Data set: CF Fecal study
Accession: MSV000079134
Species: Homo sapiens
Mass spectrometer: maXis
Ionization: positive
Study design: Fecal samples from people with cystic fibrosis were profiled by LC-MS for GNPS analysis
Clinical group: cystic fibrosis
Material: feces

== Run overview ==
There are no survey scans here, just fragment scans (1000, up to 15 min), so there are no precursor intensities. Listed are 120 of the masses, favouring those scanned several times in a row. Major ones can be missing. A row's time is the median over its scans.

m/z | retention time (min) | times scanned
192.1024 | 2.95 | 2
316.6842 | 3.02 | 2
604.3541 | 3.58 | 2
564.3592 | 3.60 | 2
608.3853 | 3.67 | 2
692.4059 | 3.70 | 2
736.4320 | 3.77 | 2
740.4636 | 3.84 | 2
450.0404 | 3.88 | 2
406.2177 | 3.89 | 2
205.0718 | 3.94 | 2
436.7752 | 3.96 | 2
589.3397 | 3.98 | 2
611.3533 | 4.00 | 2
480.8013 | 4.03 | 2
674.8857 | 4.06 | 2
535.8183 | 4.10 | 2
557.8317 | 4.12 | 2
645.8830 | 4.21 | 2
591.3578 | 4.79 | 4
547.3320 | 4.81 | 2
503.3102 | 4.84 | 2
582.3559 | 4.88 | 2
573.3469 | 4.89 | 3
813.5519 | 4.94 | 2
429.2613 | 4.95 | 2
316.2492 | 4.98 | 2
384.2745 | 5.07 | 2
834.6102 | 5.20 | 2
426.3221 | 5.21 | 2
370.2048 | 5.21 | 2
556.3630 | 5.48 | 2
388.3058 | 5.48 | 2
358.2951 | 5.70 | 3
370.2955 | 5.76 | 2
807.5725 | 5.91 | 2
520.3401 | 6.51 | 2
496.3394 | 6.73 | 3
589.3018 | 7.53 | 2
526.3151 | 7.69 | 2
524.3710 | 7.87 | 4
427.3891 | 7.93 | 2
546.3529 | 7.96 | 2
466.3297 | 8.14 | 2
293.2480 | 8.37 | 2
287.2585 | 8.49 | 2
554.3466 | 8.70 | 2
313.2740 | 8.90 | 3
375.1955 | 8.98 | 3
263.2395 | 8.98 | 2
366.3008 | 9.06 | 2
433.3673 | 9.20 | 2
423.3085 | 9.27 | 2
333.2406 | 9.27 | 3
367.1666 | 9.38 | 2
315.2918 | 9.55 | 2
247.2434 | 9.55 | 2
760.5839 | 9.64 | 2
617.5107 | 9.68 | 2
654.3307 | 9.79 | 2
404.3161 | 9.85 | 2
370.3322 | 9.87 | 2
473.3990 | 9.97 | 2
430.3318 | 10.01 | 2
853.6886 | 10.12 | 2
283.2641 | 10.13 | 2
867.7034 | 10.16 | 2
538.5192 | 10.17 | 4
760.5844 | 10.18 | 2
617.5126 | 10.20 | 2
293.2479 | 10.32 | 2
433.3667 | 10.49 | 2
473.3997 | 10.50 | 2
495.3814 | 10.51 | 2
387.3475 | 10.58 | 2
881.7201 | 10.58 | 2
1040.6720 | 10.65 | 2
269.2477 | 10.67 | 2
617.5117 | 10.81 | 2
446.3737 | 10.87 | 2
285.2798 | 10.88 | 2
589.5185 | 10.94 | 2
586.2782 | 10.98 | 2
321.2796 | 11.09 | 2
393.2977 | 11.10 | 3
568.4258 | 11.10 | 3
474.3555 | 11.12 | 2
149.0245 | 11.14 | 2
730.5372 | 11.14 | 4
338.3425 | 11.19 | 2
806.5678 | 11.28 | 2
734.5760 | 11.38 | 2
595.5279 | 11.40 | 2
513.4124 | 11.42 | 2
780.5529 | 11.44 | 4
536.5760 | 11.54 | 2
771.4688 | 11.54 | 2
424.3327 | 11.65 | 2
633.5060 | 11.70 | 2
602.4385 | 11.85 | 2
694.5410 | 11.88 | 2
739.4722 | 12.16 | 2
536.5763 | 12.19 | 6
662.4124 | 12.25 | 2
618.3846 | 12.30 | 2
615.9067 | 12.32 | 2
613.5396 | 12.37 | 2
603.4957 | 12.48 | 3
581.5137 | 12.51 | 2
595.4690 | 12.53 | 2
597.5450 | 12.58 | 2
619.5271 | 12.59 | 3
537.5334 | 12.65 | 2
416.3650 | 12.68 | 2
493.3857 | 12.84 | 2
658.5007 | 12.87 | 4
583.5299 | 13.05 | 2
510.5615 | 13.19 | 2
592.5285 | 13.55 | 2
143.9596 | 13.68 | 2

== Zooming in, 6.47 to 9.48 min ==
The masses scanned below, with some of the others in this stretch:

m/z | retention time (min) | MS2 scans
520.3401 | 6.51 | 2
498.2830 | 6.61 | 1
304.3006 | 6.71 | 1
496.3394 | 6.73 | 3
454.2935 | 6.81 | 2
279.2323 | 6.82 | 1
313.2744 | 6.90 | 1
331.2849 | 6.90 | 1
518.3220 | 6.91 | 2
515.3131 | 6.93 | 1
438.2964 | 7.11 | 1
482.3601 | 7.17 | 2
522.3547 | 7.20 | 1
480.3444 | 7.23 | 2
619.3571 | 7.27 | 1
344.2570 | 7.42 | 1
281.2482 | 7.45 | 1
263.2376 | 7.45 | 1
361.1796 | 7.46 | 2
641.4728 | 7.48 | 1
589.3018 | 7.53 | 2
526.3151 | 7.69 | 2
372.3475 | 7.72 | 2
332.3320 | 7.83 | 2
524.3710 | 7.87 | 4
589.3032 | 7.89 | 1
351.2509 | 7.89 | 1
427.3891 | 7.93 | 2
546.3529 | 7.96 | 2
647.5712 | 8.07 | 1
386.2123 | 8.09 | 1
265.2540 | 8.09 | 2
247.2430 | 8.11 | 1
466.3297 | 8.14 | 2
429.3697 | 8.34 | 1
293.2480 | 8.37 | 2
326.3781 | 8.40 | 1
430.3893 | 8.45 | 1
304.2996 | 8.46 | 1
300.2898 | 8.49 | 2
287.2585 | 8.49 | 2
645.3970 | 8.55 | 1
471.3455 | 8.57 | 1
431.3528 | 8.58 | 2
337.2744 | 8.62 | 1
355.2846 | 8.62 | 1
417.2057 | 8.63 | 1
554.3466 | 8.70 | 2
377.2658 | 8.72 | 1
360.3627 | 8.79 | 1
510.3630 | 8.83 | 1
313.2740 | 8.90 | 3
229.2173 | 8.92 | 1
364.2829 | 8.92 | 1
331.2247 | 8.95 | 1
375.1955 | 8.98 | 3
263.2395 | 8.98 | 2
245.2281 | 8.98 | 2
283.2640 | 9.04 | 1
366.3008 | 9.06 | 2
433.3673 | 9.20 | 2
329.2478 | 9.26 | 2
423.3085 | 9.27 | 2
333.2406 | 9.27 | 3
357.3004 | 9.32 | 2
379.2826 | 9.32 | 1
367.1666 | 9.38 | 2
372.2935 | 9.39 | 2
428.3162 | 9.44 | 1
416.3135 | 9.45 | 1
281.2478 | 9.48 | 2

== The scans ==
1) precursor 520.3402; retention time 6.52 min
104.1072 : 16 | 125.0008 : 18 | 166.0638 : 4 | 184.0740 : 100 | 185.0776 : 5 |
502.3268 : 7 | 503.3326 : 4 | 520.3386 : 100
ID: LPC 18:2, C26H50NO7P, [M+H]+; lysophosphatidylcholine by its class-specific fragments. Double-bond position and branching are not determined.
Fragment ions:
520.3386 = C26H51NO7P+ (precursor)
502.3268 = C26H49NO6P+
184.0740 = C5H15NO4P+
125.0008 = C2H6O4P+
104.1072 = C5H14NO+

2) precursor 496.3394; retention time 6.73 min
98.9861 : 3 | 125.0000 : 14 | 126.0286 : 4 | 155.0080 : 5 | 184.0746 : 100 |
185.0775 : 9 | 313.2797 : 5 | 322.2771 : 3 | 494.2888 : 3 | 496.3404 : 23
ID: Ion formula C24H51NO7P+; adduct and structure open. Confidence 0.99. Class: Glycerophospholipids.
Fragment ions:
496.3404 = C24H51NO7P+ (precursor)
125.0000 = C2H6O4P+

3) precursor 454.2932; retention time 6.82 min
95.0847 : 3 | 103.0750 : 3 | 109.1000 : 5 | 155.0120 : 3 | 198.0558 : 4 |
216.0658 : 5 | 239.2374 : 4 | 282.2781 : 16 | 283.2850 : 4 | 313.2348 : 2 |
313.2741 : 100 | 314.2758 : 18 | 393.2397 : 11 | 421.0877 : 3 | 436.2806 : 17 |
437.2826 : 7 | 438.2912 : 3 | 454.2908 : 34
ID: Fragments are those of a lysophosphatidylethanolamine. Mass fits LPE 16:0, C21H44NO7P, as [M+H]+. The spectrum gives chain length, not branching or attachment site.
Fragment ions:
454.2908 = C21H45NO7P+ (precursor)
436.2806 = C21H43NO6P+
393.2397 = C19H38O6P+
313.2741 = C19H37O3+
282.2781 = C18H36NO+

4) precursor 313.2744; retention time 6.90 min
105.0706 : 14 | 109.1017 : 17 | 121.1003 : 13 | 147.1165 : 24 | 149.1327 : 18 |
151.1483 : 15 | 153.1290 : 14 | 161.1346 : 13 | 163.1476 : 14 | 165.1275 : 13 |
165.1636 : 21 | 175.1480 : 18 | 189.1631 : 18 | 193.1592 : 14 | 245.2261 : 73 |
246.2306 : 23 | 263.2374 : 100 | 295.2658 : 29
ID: A weak lead: FA 18:1;O methyl ester, C19H36O3, [M+H]+. Confidence 0.64.
Fragment ions:
263.2374 = C18H31O+
245.2261 = C18H29+
165.1636 = C12H21+
165.1275 = C11H17O+
163.1476 = C12H19+
151.1483 = C11H19+
149.1327 = C11H17+
147.1165 = C11H15+
121.1003 = C9H13+
109.1017 = C8H13+
105.0706 = C8H9+

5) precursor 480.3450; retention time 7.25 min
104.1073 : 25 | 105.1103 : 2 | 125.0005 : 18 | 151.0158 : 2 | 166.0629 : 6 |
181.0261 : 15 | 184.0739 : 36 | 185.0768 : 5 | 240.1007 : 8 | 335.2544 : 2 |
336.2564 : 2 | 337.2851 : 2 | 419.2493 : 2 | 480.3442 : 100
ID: Likely formula C24H50NO6P ([M+H]+, ion C24H51NO6P+). Confidence 0.98. Class: Glycerophospholipids.
Fragment ions:
480.3442 = C24H51NO6P+ (precursor)
337.2851 = C18H42O3P+
184.0739 = C5H15NO4P+
181.0261 = C5H10O5P+
166.0629 = C5H13NO3P+
151.0158 = C4H8O4P+
125.0005 = C2H6O4P+
104.1073 = C5H14NO+

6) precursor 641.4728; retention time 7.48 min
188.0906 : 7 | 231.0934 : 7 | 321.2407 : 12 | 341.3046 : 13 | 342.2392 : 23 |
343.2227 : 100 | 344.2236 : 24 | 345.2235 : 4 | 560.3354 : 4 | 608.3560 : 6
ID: Ranked ion formulas (unconfirmed): C35H65N2O8+ 0.12.

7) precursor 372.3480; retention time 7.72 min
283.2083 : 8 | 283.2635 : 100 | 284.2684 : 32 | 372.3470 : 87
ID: Ion formula C22H46NO3+; adduct and structure open. Confidence 0.98.
Fragment ions:
372.3470 = C22H46NO3+ (precursor)
283.2635 = C18H35O2+

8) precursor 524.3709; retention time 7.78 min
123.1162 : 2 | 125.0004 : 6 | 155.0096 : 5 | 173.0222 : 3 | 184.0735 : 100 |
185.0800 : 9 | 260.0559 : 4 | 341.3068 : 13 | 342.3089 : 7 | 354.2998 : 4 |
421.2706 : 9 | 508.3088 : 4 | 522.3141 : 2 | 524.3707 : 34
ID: Ion formula C26H55NO7P+; adduct and structure open. Confidence 1.00. Class: Glycerophospholipids.
Fragment ions:
524.3707 = C26H55NO7P+ (precursor)
421.2706 = C21H42O6P+
354.2998 = C21H40NO3+
341.3068 = C21H41O3+
185.0800 = C9H13O4+
184.0735 = C5H15NO4P+
155.0096 = C3H8O5P+
125.0004 = C2H6O4P+

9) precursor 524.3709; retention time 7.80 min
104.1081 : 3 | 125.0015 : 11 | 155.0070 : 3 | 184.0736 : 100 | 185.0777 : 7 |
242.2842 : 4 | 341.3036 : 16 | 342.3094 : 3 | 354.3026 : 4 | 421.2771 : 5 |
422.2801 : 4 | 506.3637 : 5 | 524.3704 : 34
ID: [M+H]+ of LPC 18:0, C26H54NO7P (rule-based lipid annotation). Branching and the place of the chain on the backbone are not determined.
Fragment ions:
524.3704 = C26H55NO7P+ (precursor)
506.3637 = C26H53NO6P+
354.3026 = C21H40NO3+
341.3036 = C21H41O3+
242.2842 = C16H36N+
184.0736 = C5H15NO4P+

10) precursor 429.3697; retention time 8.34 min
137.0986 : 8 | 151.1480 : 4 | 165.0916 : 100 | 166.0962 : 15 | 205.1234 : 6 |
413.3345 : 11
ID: Likely formula C29H48O2 ([M+H]+, ion C29H49O2+). Confidence 0.84. Class: Prenol lipids.
Candidates for C29H48O2 [M+H]+, with the chance of each:
Cc1c(C)c2c(c(C)c1O)CCC(C)(C=CCC(C)CCCC(C)CCCC(C)C)O2 (0.19)
Cc1c(C)c2c(c(C)c1O)CCC(C)(CCCC(C)CCCC(C)CCC1CC1C)O2 (0.05)
C=C(C)C(CCC(C)CCCC(C)C)CCC1(C)CCc2c(C)c(O)c(C)c(C)c2O1 (0.04)
CCCCCCCCCCCCCC=CCC1(C)CCc2c(C)c(O)c(C)c(C)c2O1 (0.03)
none of these (0.69)
Fragment ions:
205.1234 = C13H17O2+
165.0916 = C10H13O2+
151.1480 = C11H19+

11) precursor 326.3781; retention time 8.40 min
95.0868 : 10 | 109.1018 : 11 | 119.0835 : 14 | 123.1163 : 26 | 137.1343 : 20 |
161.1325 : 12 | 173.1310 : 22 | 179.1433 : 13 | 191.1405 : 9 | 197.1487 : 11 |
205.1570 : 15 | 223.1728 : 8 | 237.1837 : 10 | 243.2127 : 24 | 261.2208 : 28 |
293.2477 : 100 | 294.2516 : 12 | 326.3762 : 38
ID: Ion formula C22H48N+; adduct and structure open. A better scan would help confirm this. Some main peaks are unassigned, so the spectrum may be mixed.

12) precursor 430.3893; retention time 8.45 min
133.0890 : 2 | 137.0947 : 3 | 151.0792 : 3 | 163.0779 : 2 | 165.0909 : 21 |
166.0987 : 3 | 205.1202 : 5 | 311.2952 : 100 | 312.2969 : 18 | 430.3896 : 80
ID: Tentatively bis(2-hydroxyethyl)-methyl-(2-octadecanoyloxyethyl)azanium, CCCCCCCCCCCCCCCCCC(=O)OCC[N+](C)(CCO)CCO or a related isomer (C25H52NO4, [M]+). A better scan would help confirm this. Confidence 0.55.
Fragment ions:
430.3896 = C25H52NO4+ (precursor)
311.2952 = C20H39O2+
165.0909 = C10H13O2+

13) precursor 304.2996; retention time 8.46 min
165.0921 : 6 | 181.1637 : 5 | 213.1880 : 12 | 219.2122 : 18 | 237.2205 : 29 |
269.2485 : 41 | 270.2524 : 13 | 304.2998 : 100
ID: Ion formula probably C21H38N+.

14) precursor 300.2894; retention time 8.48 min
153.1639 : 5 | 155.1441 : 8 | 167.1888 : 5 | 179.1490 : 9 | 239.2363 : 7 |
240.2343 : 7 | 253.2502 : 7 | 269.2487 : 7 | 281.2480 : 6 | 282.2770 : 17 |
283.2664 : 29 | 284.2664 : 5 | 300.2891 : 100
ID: Ion formula C18H38NO2+; adduct and structure open. A better scan would help confirm this.

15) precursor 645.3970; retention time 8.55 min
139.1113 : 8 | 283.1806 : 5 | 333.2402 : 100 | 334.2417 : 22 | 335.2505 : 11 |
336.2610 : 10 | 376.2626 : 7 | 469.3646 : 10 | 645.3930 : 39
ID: Likely formula C35H58O9 ([M+Na]+, ion C35H58NaO9+). Confidence 0.85. Class: Prenol lipids. Another ion of the same compound would help confirm this.
Fragment ions:
645.3930 = C35H58NaO9+ (precursor)
469.3646 = C29H50NaO3+
333.2402 = C19H34NaO3+
139.1113 = C9H15O+

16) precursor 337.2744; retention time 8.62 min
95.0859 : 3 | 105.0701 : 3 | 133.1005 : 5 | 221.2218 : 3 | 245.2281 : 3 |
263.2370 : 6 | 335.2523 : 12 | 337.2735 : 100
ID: Ion formula C21H37O3+; adduct and structure open. Confidence 0.97.
Fragment ions:
337.2735 = C21H37O3+ (precursor)
263.2370 = C18H31O+
245.2281 = C18H29+
133.1005 = C10H13+
105.0701 = C8H9+
95.0859 = C7H11+

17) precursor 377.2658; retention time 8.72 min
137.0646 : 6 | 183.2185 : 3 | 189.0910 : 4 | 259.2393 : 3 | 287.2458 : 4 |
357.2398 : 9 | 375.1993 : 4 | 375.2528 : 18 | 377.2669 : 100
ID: Ion formula probably C21H38NaO4+. A better scan would help confirm this.

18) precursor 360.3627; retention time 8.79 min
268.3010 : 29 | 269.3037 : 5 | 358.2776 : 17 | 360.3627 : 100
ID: Tentatively Cetalkonium, CCCCCCCCCCCCCCCC[N+](C)(C)Cc1ccccc1 or a related isomer (C25H46N, [M]+). Confidence 0.58. Class: Benzene and substituted derivatives.
Fragment ions:
360.3627 = C25H46N+ (precursor)
268.3010 = C18H38N+

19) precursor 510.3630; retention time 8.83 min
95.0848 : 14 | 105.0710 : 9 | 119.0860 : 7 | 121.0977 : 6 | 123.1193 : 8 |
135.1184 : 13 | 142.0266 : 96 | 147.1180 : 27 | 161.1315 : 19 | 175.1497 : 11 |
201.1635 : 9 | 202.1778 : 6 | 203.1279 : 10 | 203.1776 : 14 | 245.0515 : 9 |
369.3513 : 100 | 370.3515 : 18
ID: Low-mass fragments fit 147.1180 C11H15+, 119.0860 C9H11+, 105.0710 C8H9+.

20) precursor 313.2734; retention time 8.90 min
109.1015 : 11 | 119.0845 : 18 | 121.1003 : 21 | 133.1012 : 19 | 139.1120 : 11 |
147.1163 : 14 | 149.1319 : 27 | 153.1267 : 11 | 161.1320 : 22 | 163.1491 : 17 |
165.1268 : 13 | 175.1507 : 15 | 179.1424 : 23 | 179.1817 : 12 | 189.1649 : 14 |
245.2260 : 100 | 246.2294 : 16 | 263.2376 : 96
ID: A weak lead: FA 18:1;O methyl ester, C19H36O3, [M+H]+. Confidence 0.64.
Fragment ions:
263.2376 = C18H31O+
245.2260 = C18H29+
165.1268 = C11H17O+
163.1491 = C12H19+
161.1320 = C12H17+
153.1267 = C10H17O+
149.1319 = C11H17+
147.1163 = C11H15+
139.1120 = C9H15O+
133.1012 = C10H13+
121.1003 = C9H13+
109.1015 = C8H13+

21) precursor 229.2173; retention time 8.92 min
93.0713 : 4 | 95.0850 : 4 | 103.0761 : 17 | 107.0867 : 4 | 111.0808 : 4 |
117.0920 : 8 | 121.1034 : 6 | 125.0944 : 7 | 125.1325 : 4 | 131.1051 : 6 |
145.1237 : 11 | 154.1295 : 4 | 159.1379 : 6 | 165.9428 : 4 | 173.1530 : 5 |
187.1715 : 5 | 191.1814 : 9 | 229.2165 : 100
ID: Ion formula C14H29O2+; adduct and structure open. A better scan would help confirm this.

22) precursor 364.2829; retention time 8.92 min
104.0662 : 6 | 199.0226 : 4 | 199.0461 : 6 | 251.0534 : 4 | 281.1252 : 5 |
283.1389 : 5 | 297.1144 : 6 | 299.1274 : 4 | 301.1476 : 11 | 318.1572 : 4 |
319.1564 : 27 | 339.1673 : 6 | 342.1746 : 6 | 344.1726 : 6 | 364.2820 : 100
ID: Ion formula C20H39NNaO3+; adduct and structure open. Another ion of the same compound would help confirm this.

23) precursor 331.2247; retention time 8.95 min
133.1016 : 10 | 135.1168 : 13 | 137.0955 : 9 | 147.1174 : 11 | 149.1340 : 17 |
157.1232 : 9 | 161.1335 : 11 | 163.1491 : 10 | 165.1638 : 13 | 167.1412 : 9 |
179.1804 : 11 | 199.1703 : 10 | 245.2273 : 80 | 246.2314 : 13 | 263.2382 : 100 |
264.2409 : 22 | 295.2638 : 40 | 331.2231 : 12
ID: Ion formula probably C19H32NaO3+. Another ion of the same compound would help confirm this. Confidence 0.59.
Fragment ions:
331.2231 = C19H32NaO3+ (precursor)
263.2382 = C18H31O+
245.2273 = C18H29+
199.1703 = C12H23O2+
179.1804 = C13H23+
167.1412 = C9H20NaO+
165.1638 = C12H21+
163.1491 = C12H19+
161.1335 = C12H17+
157.1232 = C9H17O2+
147.1174 = C11H15+
137.0955 = C9H13O+
135.1168 = C10H15+
133.1016 = C10H13+

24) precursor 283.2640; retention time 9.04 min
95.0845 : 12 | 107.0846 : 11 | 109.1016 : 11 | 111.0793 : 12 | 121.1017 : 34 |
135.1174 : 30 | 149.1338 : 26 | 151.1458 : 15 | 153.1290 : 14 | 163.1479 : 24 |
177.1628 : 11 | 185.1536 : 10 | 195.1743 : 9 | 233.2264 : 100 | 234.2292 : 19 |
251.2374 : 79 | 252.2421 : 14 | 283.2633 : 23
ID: A weak lead: FA 17:1 methyl ester, C18H34O2, [M+H]+. Confidence 0.53.
Fragment ions:
283.2633 = C18H35O2+ (precursor)
251.2374 = C17H31O+
233.2264 = C17H29+
195.1743 = C13H23O+
185.1536 = C11H21O2+
149.1338 = C11H17+
135.1174 = C10H15+
121.1017 = C9H13+
109.1016 = C8H13+
107.0846 = C8H11+
95.0845 = C7H11+

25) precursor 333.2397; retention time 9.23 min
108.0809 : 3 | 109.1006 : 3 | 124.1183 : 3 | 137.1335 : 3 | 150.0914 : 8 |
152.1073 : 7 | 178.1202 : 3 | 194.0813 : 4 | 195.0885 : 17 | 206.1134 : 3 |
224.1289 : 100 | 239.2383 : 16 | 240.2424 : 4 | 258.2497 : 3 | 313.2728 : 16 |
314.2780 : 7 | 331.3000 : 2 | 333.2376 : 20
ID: Ion formula probably C19H34NaO3+. Another ion of the same compound would help confirm this. Some main peaks are unassigned, so the spectrum may be mixed.

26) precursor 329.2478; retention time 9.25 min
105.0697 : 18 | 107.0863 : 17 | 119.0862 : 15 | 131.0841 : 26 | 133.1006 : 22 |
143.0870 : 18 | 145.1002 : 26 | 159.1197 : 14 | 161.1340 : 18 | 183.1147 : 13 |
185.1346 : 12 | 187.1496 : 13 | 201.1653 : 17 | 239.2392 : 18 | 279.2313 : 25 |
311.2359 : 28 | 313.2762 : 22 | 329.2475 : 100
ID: Ion formula probably C22H33O2+.

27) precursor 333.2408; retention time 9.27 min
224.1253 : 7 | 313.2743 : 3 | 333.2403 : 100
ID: Ion formula probably C19H34NaO3+. Another ion of the same compound would help confirm this.

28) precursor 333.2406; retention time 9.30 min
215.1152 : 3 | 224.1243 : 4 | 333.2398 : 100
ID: Ion formula C19H34NaO3+; adduct and structure open. Another ion of the same compound would help confirm this.

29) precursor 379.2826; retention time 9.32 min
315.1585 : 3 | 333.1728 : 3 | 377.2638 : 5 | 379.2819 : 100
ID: Ion formula probably C21H40NaO4+. A better scan would help confirm this.

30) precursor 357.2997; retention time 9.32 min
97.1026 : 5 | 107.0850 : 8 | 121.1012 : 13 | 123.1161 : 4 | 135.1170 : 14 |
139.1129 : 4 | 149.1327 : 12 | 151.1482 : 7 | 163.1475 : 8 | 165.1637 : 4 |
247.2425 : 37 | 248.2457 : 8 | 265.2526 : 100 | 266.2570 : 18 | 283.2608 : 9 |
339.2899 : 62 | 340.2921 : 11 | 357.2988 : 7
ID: [M+H]+ of C21H40O4. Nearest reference: MG 18:1; the fit is partial. Class: monoacylglycerol.
Fragment ions:
357.2988 = C21H41O4+ (precursor)
339.2899 = C21H39O3+
265.2526 = C18H33O+
247.2425 = C18H31+
165.1637 = C12H21+
163.1475 = C12H19+
151.1482 = C11H19+
149.1327 = C11H17+
139.1129 = C9H15O+
135.1170 = C10H15+
123.1161 = C9H15+
121.1012 = C9H13+
107.0850 = C8H11+

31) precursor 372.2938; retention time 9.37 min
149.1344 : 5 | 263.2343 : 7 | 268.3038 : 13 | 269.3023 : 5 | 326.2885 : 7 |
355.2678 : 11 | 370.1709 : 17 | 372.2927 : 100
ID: Likely formula C21H41NO2S ([M+H]+, ion C21H42NO2S+).

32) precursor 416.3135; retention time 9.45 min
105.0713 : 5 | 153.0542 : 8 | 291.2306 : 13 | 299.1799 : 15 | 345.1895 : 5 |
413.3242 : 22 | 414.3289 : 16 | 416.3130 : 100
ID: Ion formula probably C26H42NO3+. A better scan would help confirm this.

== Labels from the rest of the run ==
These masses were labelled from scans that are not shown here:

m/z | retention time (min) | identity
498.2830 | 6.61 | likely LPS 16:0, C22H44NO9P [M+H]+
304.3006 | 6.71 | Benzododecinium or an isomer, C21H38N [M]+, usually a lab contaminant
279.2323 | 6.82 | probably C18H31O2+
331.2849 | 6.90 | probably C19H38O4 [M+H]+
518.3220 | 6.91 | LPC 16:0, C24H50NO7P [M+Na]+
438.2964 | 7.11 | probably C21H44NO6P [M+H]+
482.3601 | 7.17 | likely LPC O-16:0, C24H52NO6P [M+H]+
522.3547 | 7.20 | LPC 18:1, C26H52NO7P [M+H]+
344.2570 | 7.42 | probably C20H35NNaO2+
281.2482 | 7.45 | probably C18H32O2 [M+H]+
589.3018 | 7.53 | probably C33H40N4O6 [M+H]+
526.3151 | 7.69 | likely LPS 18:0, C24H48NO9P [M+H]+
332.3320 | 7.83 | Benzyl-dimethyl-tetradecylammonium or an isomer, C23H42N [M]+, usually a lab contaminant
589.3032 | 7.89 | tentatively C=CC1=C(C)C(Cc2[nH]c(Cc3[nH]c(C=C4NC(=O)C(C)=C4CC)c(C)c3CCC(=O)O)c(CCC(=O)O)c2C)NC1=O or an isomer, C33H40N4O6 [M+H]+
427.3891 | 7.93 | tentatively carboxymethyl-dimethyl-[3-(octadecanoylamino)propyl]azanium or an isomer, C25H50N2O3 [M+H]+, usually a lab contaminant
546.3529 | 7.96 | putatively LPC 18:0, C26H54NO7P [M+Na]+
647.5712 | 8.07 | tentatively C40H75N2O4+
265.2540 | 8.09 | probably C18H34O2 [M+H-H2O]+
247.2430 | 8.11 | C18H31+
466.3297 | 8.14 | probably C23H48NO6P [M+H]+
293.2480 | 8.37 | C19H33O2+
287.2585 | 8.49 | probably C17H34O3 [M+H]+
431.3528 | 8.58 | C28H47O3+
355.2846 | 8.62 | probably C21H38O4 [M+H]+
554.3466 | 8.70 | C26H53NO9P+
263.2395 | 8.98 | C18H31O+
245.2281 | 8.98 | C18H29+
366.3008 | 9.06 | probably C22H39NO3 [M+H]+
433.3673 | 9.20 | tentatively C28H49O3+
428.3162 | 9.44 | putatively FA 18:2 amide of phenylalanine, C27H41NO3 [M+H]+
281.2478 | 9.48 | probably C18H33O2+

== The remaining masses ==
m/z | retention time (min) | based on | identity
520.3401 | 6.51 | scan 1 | LPC 18:2, C26H50NO7P [M+H]+
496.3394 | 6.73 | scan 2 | C24H51NO7P+
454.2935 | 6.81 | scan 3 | LPE 16:0, C21H44NO7P [M+H]+
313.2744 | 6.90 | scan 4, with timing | tentatively FA 18:1;O methyl ester, C19H36O3 [M+H]+, though it may just be [M+H-H2O]+ of the molecule that gives 331.2849 (C19H38O4)
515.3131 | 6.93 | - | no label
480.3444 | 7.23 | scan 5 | probably C24H50NO6P [M+H]+
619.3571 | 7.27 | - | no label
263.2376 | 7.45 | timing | probably [M+H-H2O]+ of the molecule that gives 281.2482 (C18H32O2)
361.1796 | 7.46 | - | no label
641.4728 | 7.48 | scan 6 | no label
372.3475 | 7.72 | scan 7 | C22H46NO3+
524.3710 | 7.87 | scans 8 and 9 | LPC 18:0, C26H54NO7P [M+H]+
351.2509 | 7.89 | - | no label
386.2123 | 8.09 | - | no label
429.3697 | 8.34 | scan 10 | probably C29H48O2 [M+H]+
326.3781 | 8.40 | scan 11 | probably C22H48N+ (the spectrum may be mixed)
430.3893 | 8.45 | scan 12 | tentatively bis(2-hydroxyethyl)-methyl-(2-octadecanoyloxyethyl)azanium or an isomer, C25H52NO4 [M]+, usually a lab contaminant
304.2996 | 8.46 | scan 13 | tentatively C21H38N+
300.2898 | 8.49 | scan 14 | probably C18H38NO2+
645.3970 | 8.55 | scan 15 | probably C35H58O9 [M+Na]+
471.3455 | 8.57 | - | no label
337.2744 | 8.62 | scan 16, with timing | probably [M+H-H2O]+ of the molecule that gives 355.2846 (C21H38O4)
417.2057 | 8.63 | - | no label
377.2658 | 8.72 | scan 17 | tentatively C21H38NaO4+
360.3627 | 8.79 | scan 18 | tentatively Cetalkonium or an isomer, C25H46N [M]+, usually a lab contaminant
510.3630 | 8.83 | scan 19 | no label
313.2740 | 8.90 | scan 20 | tentatively FA 18:1;O methyl ester, C19H36O3 [M+H]+
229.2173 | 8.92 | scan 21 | probably C14H29O2+
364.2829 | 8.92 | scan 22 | probably C20H39NNaO3+
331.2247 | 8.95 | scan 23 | tentatively C19H32NaO3+
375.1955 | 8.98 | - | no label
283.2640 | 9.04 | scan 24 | tentatively FA 17:1 methyl ester, C18H34O2 [M+H]+
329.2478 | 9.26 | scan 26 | tentatively C22H33O2+
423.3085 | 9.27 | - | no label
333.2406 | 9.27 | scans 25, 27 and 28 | tentatively C19H34NaO3+ (the spectrum may be mixed)
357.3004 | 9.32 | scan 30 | tentatively MG 18:1 or an isomer, C21H40O4 [M+H]+
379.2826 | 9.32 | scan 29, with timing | probably [M+Na]+ of the molecule that gives 357.3004 (tentatively MG 18:1 or an isomer)
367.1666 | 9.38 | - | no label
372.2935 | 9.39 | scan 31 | probably C21H41NO2S [M+H]+
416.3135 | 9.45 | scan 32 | tentatively C26H42NO3+

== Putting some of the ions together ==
- At 7.45 min, 2 masses probably come from one molecule, C18H32O2: 281.2482 [M+H]+ and 263.2376 [M+H-H2O]+.
- At 8.62 min, 2 masses probably come from one molecule, C21H38O4: 355.2846 [M+H]+ and 337.2744 [M+H-H2O]+.
- At 9.32 min, 2 masses probably come from one molecule, tentatively MG 18:1 or an isomer (C21H40O4): 357.3004 [M+H]+ and 379.2826 [M+Na]+.